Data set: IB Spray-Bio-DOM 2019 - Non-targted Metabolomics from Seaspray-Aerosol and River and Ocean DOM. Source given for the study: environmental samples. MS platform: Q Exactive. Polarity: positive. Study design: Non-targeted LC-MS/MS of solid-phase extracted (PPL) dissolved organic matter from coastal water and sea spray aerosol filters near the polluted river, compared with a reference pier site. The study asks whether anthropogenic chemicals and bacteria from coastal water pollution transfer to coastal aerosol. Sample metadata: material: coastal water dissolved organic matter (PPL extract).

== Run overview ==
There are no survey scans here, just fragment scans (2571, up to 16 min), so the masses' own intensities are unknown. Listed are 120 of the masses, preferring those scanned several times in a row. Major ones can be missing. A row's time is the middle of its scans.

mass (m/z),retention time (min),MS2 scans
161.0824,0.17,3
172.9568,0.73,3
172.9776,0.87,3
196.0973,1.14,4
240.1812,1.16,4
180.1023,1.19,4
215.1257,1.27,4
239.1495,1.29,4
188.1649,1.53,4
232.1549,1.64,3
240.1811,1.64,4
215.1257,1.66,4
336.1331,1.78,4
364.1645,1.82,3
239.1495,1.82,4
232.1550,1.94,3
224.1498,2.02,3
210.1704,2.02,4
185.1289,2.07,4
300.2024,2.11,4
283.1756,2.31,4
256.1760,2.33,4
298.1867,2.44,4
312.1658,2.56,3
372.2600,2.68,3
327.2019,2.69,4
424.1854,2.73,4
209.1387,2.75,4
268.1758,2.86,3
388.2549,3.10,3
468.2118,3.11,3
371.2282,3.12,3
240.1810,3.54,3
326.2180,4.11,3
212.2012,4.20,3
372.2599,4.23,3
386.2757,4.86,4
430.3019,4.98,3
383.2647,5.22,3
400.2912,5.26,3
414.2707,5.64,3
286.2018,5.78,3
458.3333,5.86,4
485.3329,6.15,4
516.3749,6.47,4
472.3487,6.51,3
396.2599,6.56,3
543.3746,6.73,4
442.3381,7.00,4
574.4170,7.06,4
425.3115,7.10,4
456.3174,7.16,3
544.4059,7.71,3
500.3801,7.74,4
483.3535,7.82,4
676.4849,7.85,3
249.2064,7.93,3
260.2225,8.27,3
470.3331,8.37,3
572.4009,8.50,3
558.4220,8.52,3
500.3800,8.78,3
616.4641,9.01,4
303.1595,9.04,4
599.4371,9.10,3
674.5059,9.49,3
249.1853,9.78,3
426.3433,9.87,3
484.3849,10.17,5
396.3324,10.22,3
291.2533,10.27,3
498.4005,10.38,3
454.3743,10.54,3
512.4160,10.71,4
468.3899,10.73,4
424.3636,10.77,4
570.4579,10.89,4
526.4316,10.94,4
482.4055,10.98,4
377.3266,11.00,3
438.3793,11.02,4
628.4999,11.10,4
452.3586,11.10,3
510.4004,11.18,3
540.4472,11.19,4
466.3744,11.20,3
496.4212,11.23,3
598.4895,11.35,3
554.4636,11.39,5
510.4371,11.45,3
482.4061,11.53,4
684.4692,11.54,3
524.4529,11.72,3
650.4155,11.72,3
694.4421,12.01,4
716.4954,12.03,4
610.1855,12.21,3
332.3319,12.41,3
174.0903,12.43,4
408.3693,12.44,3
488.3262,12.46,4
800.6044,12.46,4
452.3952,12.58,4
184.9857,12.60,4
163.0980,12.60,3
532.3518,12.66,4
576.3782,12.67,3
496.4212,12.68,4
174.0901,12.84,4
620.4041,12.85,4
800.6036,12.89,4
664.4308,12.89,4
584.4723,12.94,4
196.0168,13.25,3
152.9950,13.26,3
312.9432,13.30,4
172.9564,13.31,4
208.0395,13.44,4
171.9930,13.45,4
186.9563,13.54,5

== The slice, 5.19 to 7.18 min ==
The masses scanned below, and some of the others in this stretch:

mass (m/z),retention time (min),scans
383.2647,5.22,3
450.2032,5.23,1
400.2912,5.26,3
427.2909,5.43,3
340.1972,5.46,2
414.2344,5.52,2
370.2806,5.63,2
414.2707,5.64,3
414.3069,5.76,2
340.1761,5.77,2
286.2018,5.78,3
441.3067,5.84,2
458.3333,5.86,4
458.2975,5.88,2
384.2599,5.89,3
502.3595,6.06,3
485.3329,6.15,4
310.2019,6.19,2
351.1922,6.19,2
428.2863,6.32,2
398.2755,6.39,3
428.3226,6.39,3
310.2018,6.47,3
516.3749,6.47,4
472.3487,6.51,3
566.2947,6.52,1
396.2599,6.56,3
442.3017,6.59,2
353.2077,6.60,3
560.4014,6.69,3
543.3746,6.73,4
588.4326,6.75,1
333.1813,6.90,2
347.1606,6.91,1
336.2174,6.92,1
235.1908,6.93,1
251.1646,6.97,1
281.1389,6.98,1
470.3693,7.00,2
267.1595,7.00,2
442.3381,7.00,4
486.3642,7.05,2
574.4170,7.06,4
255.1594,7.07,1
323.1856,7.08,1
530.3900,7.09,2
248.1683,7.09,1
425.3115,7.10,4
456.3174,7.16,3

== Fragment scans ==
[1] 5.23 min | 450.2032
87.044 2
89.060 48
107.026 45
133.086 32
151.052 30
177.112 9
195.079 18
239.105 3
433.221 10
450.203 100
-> Small ions: 89.060 C4H9O2+. Commonly read as 89.060 (polyethylene glycol unit), though other structures fit.

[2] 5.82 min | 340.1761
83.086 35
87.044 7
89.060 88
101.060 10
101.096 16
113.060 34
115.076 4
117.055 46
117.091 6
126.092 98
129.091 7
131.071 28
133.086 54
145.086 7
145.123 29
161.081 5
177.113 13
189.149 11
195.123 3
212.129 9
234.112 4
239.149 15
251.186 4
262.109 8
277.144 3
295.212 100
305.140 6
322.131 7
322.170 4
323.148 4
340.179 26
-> Best ion formula, uncertain: C17H26NO6+. (p = 0.81).
Peak assignments: 340.179 C17H26NO6+ precursor; 305.140 C17H21O5+ loss of H2O + NH3; 212.129 C11H18NO3+; 189.149 C10H21O3+; 177.113 C8H17O4+; 161.081 C7H13O4+; 145.123 C8H17O2+; 145.086 C7H13O3+; 131.071 C6H11O3+; 129.091 C7H13O2+; 117.091 C6H13O2+; 117.055 C5H9O3+; 113.060 C6H9O2+; 101.096 C6H13O+; 101.060 C5H9O2+; 89.060 C4H9O2+; 87.044 C4H7O2+; 83.086 C6H11+

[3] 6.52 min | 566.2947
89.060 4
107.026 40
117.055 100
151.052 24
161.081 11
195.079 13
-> Candidate ion formulas, none certain: C22H49NO13P+, score 0.08. Small ions: 161.081 C7H13O4+, 117.055 C5H9O3+.

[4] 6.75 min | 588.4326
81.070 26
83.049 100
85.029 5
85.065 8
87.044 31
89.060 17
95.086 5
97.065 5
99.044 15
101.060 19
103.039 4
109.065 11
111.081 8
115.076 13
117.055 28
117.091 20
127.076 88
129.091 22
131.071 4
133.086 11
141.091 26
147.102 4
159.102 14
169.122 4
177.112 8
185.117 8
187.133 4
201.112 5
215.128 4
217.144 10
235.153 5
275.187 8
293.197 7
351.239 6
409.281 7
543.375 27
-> Best ion formula, uncertain: C28H62NO11+. This spectrum alone may not be enough to confirm it. (p = 0.67).
Peak assignments: 543.375 C26H55O11+ loss of C2H7N; 293.197 C14H29O6+; 275.187 C14H27O5+; 217.144 C11H21O4+; 201.112 C10H17O4+; 187.133 C10H19O3+; 185.117 C10H17O3+; 177.112 C8H17O4+; 169.122 C10H17O2+; 159.102 C8H15O3+; 147.102 C7H15O3+; 141.091 C8H13O2+; 131.071 C6H11O3+; 129.091 C7H13O2+; 127.076 C7H11O2+; 117.091 C6H13O2+; 117.055 C5H9O3+; 115.076 C6H11O2+; 111.081 C7H11O+; 109.065 C7H9O+; 101.060 C5H9O2+; 99.044 C5H7O2+; 97.065 C6H9O+; 95.086 C7H11+; 89.060 C4H9O2+; 87.044 C4H7O2+; 85.065 C5H9O+; 85.029 C4H5O2+; 83.049 C5H7O+; 81.070 C6H9+

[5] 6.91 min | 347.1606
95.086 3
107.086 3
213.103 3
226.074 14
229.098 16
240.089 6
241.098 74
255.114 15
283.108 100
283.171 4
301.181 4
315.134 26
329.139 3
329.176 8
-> C18H23N2O5+; most likely C18H22N2O5 as [M+H]+. No structure assigned. (p = 0.94).
Peak assignments: 315.134 C17H19N2O4+ loss of CH4O; 283.108 C16H15N2O3+; 255.114 C15H15N2O2+ loss of C3H8O3; 241.098 C14H13N2O2+; 229.098 C13H13N2O2+; 226.074 C13H10N2O2+•

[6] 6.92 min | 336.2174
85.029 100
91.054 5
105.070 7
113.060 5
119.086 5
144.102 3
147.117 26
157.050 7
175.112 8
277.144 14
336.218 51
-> Ion formula C19H30NO4+; adduct and structure open. (p = 1.00). Likely class: Fatty Acyls.
Peak assignments: 336.218 C19H30NO4+ precursor; 277.144 C16H21O4+ loss of C3H9N; 175.112 C12H15O+; 157.050 C7H9O4+; 147.117 C11H15+; 119.086 C9H11+; 113.060 C6H9O2+; 105.070 C8H9+; 91.054 C7H7+; 85.029 C4H5O2+

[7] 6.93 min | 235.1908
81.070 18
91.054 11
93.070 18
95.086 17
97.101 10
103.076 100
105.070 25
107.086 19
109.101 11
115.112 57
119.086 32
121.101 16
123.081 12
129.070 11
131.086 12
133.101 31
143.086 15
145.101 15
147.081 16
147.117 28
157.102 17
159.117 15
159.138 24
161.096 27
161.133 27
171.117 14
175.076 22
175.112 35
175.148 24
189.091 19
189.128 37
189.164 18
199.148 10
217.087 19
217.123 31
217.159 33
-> C12H27O4+; most likely C12H26O4 as [M+H]+. No structure assigned. (p = 0.95). Likely class: Organooxygen compounds.
Peak assignments: 159.138 C9H19O2+ loss of C3H8O2; 147.117 C11H15+; 123.081 C8H11O+; 121.101 C9H13+; 119.086 C9H11+; 115.112 C7H15O+; 109.101 C8H13+; 107.086 C8H11+; 105.070 C8H9+; 103.076 C5H11O2+; 97.101 C7H13+; 95.086 C7H11+; 93.070 C7H9+; 91.054 C7H7+; 81.070 C6H9+

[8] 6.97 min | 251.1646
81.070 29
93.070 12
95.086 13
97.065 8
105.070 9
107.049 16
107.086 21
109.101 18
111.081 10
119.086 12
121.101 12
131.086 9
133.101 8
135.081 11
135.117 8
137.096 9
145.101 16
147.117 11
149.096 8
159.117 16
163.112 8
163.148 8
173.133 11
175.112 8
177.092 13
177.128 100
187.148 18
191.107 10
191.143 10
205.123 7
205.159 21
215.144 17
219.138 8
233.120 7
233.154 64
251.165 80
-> C15H23O3+; most likely C15H22O3 as [M+H]+. No structure assigned. (p = 0.87).
Peak assignments: 251.165 C15H23O3+ precursor; 233.154 C15H21O2+ loss of H2O; 219.138 C14H19O2+ loss of CH4O; 215.144 C15H19O+ loss of 2 H2O; 205.159 C14H21O+ loss of CH2O2; 205.123 C13H17O2+ loss of C2H6O; 191.143 C13H19O+ loss of C2H4O2; 191.107 C12H15O2+ loss of C3H8O; 187.148 C14H19+ loss of CH2O2 + H2O; 177.128 C12H17O+ loss of C3H6O2; 177.092 C11H13O2+ loss of C4H10O; 175.112 C12H15O+ loss of C3H8O2; 173.133 C13H17+ loss of C2H6O3; 163.148 C12H19+ loss of C3H4O3; 163.112 C11H15O+ loss of C4H8O2; 159.117 C12H15+ loss of C3H8O3; 149.096 C10H13O+; 147.117 C11H15+; 145.101 C11H13+; 137.096 C9H13O+; 135.117 C10H15+; 135.081 C9H11O+; 131.086 C10H11+; 121.101 C9H13+; 119.086 C9H11+; 111.081 C7H11O+; 109.101 C8H13+; 107.086 C8H11+; 107.049 C7H7O+; 105.070 C8H9+; 97.065 C6H9O+; 95.086 C7H11+; 93.070 C7H9+; 81.070 C6H9+

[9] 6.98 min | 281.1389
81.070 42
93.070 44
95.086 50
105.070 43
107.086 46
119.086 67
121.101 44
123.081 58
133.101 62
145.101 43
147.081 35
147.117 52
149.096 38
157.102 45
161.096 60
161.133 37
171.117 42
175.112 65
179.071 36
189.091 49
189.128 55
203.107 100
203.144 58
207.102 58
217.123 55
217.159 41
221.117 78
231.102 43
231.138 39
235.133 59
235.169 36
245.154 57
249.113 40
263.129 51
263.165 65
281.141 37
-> Ion formula C15H21O5+; adduct and structure open. (p = 1.00).
Peak assignments: 281.141 C15H21O5+ precursor; 263.129 C15H19O4+ loss of H2O; 249.113 C14H17O4+ loss of CH4O; 235.133 C14H19O3+ loss of CH2O2; 231.102 C14H15O3+; 221.117 C13H17O3+ loss of C2H4O2; 217.123 C14H17O2+ loss of CH2O2 + H2O; 207.102 C12H15O3+ loss of C3H6O2; 203.144 C14H19O+ loss of CH2O4; 203.107 C13H15O2+ loss of C2H6O3; 189.128 C13H17O+ loss of C2H4O4; 189.091 C12H13O2+ loss of C3H8O3; 179.071 C10H11O3+; 175.112 C12H15O+; 171.117 C13H15+; 161.133 C12H17+; 161.096 C11H13O+; 157.102 C12H13+; 149.096 C10H13O+; 147.117 C11H15+; 147.081 C10H11O+; 145.101 C11H13+; 123.081 C8H11O+; 121.101 C9H13+; 119.086 C9H11+; 107.086 C8H11+; 105.070 C8H9+; 95.086 C7H11+; 93.070 C7H9+; 81.070 C6H9+

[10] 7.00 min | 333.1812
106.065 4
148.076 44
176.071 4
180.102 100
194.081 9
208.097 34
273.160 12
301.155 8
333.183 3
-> C18H25N2O4+; most likely C18H24N2O4 as [M+H]+. No structure assigned. (p = 0.96).
Peak assignments: 333.183 C18H25N2O4+ precursor; 301.155 C17H21N2O3+ loss of CH4O; 273.160 C16H21N2O2+ loss of C2H4O2; 208.097 C11H14NO3+; 194.081 C10H12NO3+; 180.102 C10H14NO2+; 148.076 C9H10NO+; 106.065 C7H8N+

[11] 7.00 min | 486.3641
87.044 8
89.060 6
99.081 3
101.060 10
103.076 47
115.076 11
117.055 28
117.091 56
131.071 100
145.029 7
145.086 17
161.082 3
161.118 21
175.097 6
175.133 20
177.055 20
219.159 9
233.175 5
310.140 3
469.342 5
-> C23H52NO9+; most likely C23H48O9 as [M+NH4]+. No structure assigned. (p = 0.91).
Peak assignments: 233.175 C12H25O4+; 219.159 C11H23O4+; 177.055 C10H9O3+; 175.133 C9H19O3+; 175.097 C8H15O4+; 161.118 C8H17O3+; 145.086 C7H13O3+; 145.029 C9H5O2+; 131.071 C6H11O3+; 117.091 C6H13O2+; 117.055 C5H9O3+; 115.076 C6H11O2+; 103.076 C5H11O2+; 101.060 C5H9O2+; 89.060 C4H9O2+; 87.044 C4H7O2+

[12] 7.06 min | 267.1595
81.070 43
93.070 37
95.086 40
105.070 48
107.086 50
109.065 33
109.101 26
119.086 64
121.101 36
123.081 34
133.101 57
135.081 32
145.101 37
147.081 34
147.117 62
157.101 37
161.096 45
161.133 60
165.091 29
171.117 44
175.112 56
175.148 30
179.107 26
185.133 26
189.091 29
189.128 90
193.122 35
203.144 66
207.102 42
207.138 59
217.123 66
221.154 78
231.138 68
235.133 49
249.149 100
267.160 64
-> Ion formula C15H23O4+; adduct and structure open. (p = 1.00).
Peak assignments: 267.160 C15H23O4+ precursor; 249.149 C15H21O3+ loss of H2O; 235.133 C14H19O3+ loss of CH4O; 231.138 C15H19O2+ loss of 2 H2O; 221.154 C14H21O2+ loss of CH2O2; 217.123 C14H17O2+; 207.138 C13H19O2+ loss of C2H4O2; 207.102 C12H15O3+ loss of C3H8O; 203.144 C14H19O+ loss of CH2O2 + H2O; 193.122 C12H17O2+ loss of C3H6O2; 189.128 C13H17O+ loss of C2H6O3; 189.091 C12H13O2+; 185.133 C14H17+; 179.107 C11H15O2+ loss of C4H8O2; 175.148 C13H19+ loss of C2H4O4; 175.112 C12H15O+ loss of C3H8O3; 171.117 C13H15+; 165.091 C10H13O2+; 161.133 C12H17+; 161.096 C11H13O+; 157.101 C12H13+; 147.117 C11H15+; 147.081 C10H11O+; 145.101 C11H13+; 135.081 C9H11O+; 123.081 C8H11O+; 121.101 C9H13+; 119.086 C9H11+; 109.101 C8H13+; 109.065 C7H9O+; 107.086 C8H11+; 105.070 C8H9+; 95.086 C7H11+; 93.070 C7H9+; 81.070 C6H9+

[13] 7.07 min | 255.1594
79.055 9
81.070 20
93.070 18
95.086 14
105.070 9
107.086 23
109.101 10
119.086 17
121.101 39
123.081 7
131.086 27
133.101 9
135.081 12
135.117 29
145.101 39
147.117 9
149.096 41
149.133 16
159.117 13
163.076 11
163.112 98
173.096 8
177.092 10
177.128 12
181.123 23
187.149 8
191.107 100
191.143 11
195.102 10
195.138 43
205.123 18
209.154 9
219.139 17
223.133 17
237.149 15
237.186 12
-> Ion formula C14H23O4+; adduct and structure open. (p = 1.00).
Peak assignments: 237.149 C14H21O3+ loss of H2O; 223.133 C13H19O3+ loss of CH4O; 219.139 C14H19O2+ loss of 2 H2O; 209.154 C13H21O2+ loss of CH2O2; 205.123 C13H17O2+; 195.138 C12H19O2+ loss of C2H4O2; 195.102 C11H15O3+ loss of C3H8O; 191.143 C13H19O+ loss of CH2O2 + H2O; 191.107 C12H15O2+; 181.123 C11H17O2+ loss of C3H6O2; 177.128 C12H17O+ loss of C2H6O3; 177.092 C11H13O2+; 173.096 C12H13O+; 163.112 C11H15O+ loss of C3H8O3; 159.117 C12H15+; 149.133 C11H17+; 149.096 C10H13O+; 147.117 C11H15+; 145.101 C11H13+; 135.117 C10H15+; 135.081 C9H11O+; 131.086 C10H11+; 123.081 C8H11O+; 121.101 C9H13+; 119.086 C9H11+; 109.101 C8H13+; 107.086 C8H11+; 105.070 C8H9+; 95.086 C7H11+; 93.070 C7H9+; 81.070 C6H9+; 79.055 C6H7+

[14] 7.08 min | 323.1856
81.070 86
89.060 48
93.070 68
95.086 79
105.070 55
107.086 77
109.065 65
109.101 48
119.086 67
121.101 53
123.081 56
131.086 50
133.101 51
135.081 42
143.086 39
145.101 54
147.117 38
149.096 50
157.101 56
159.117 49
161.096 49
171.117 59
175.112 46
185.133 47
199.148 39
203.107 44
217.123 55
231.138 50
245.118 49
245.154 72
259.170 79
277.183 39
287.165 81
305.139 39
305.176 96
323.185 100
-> Ion formula C18H27O5+; adduct and structure open. (p = 1.00).
Peak assignments: 323.185 C18H27O5+ precursor; 305.176 C18H25O4+ loss of H2O; 287.165 C18H23O3+ loss of 2 H2O; 259.170 C17H23O2+ loss of CH2O2 + H2O; 245.154 C16H21O2+ loss of C2H6O3; 245.118 C15H17O3+; 231.138 C15H19O2+ loss of C3H8O3; 217.123 C14H17O2+; 203.107 C13H15O2+; 199.148 C15H19+; 185.133 C14H17+; 175.112 C12H15O+; 171.117 C13H15+; 161.096 C11H13O+; 159.117 C12H15+; 157.101 C12H13+; 149.096 C10H13O+; 147.117 C11H15+; 145.101 C11H13+; 143.086 C11H11+; 135.081 C9H11O+; 131.086 C10H11+; 123.081 C8H11O+; 121.101 C9H13+; 119.086 C9H11+; 109.101 C8H13+; 109.065 C7H9O+; 107.086 C8H11+; 105.070 C8H9+; 95.086 C7H11+; 93.070 C7H9+; 81.070 C6H9+

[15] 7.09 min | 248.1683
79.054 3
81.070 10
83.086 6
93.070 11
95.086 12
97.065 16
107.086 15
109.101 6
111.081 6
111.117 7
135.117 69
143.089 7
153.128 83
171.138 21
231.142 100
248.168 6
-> Ion formula C12H26NO2S+; adduct and structure open. (p = 0.98).
Peak assignments: 248.168 C12H26NO2S+ precursor; 231.142 C12H23O2S+ loss of NH3; 171.138 C10H19O2+ loss of C2H7NS; 153.128 C10H17O+; 143.089 C8H15S+; 135.117 C10H15+; 111.117 C8H15+; 111.081 C7H11O+; 109.101 C8H13+; 107.086 C8H11+; 97.065 C6H9O+; 95.086 C7H11+; 93.070 C7H9+; 83.086 C6H11+; 81.070 C6H9+

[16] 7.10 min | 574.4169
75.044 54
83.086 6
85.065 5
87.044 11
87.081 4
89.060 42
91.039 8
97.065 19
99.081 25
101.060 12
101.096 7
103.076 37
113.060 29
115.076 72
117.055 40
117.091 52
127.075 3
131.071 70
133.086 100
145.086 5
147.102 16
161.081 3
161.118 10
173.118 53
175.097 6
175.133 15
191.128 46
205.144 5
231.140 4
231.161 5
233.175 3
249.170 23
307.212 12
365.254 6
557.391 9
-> C27H60NO11+; most likely C27H56O11 as [M+NH4]+. No structure assigned. (p = 0.95).
Peak assignments: 557.391 C27H57O11+ loss of NH3; 307.212 C15H31O6+; 249.170 C12H25O5+; 205.144 C10H21O4+; 191.128 C9H19O4+; 175.133 C9H19O3+; 175.097 C8H15O4+; 173.118 C9H17O3+; 161.118 C8H17O3+; 147.102 C7H15O3+; 145.086 C7H13O3+; 131.071 C6H11O3+; 117.091 C6H13O2+; 117.055 C5H9O3+; 115.076 C6H11O2+; 113.060 C6H9O2+; 103.076 C5H11O2+; 101.096 C6H13O+; 101.060 C5H9O2+; 99.081 C6H11O+; 97.065 C6H9O+; 91.039 C3H7O3+; 89.060 C4H9O2+; 87.044 C4H7O2+; 85.065 C5H9O+; 83.086 C6H11+; 75.044 C3H7O2+

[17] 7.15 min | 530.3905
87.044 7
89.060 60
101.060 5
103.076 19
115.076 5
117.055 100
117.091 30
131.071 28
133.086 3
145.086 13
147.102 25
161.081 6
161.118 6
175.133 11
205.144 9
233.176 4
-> C25H56NO10+; most likely C25H52O10 as [M+NH4]+. No structure assigned. (p = 0.92). Likely class: Organooxygen compounds.
Peak assignments: 205.144 C10H21O4+; 175.133 C9H19O3+; 161.118 C8H17O3+; 161.081 C7H13O4+; 147.102 C7H15O3+; 145.086 C7H13O3+; 131.071 C6H11O3+; 117.091 C6H13O2+; 117.055 C5H9O3+; 115.076 C6H11O2+; 103.076 C5H11O2+; 101.060 C5H9O2+; 89.060 C4H9O2+; 87.044 C4H7O2+

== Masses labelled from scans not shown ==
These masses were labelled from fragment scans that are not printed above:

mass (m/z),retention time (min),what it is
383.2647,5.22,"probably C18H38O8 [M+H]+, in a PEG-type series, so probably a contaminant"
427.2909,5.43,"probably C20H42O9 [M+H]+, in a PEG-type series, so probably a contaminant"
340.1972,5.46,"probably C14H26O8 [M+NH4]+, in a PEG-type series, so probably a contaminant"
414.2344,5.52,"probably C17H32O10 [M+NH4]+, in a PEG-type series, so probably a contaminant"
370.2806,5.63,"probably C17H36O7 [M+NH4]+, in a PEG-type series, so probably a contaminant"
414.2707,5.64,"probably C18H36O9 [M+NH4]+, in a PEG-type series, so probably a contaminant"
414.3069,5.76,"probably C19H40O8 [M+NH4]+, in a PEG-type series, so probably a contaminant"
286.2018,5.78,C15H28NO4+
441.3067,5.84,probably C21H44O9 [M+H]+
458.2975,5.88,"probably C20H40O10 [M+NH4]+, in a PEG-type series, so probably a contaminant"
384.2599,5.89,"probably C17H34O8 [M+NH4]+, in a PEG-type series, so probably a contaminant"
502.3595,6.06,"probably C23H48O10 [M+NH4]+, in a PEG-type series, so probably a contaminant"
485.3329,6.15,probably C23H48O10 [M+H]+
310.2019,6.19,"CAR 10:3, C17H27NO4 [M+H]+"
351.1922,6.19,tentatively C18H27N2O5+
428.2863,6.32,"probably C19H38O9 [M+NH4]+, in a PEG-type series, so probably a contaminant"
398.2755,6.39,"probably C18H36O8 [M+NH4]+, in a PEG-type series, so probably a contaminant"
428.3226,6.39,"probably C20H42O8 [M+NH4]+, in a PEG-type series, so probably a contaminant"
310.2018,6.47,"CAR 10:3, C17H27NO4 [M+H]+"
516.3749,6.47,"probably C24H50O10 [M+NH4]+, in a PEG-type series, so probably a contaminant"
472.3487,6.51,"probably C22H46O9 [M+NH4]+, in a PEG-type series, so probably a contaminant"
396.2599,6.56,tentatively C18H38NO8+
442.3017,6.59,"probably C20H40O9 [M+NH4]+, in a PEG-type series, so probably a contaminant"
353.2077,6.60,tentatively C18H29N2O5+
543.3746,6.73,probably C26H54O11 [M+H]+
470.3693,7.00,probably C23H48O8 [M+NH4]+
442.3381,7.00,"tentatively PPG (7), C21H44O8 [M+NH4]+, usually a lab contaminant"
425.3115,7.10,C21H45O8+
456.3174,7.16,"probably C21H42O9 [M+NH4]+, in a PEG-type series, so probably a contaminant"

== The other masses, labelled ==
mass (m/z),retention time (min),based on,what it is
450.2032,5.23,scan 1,no label
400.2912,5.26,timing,"probably [M+NH4]+ of the molecule that gives 383.2647 (C18H38O8), in a PEG-type series, so probably a contaminant"
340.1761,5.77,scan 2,tentatively C17H26NO6+
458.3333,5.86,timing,probably [M+NH4]+ of the molecule that gives 441.3067 (C21H44O9)
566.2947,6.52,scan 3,no label
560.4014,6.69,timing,probably [M+NH4]+ of the molecule that gives 543.3746 (C26H54O11)
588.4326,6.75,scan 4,tentatively C28H62NO11+
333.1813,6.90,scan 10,probably C18H24N2O4 [M+H]+
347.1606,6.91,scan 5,probably C18H22N2O5 [M+H]+
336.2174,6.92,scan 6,C19H30NO4+
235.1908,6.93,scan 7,probably C12H26O4 [M+H]+
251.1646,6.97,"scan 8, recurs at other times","probably C15H22O3 [M+H]+ (perhaps background, or a peak's tail)"
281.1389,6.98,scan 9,C15H21O5+
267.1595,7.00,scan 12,C15H23O4+
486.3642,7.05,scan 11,"probably C23H48O9 [M+NH4]+, in a PEG-type series, so probably a contaminant"
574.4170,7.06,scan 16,"probably C27H56O11 [M+NH4]+, in a PEG-type series, so probably a contaminant"
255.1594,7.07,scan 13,C14H23O4+
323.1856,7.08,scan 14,C18H27O5+
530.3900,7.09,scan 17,"probably C25H52O10 [M+NH4]+, in a PEG-type series, so probably a contaminant"
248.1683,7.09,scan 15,C12H26NO2S+

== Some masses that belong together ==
- At 5.22 min, 2 masses probably come from one molecule, C18H38O8, in a PEG-type series, so probably a contaminant: 383.2647 [M+H]+ and 400.2912 [M+NH4]+.
- At 5.84 min, 2 masses probably come from one molecule, C21H44O9: 441.3067 [M+H]+ and 458.3333 [M+NH4]+.
- At 6.73 min, 2 masses probably come from one molecule, C26H54O11: 543.3746 [M+H]+ and 560.4014 [M+NH4]+.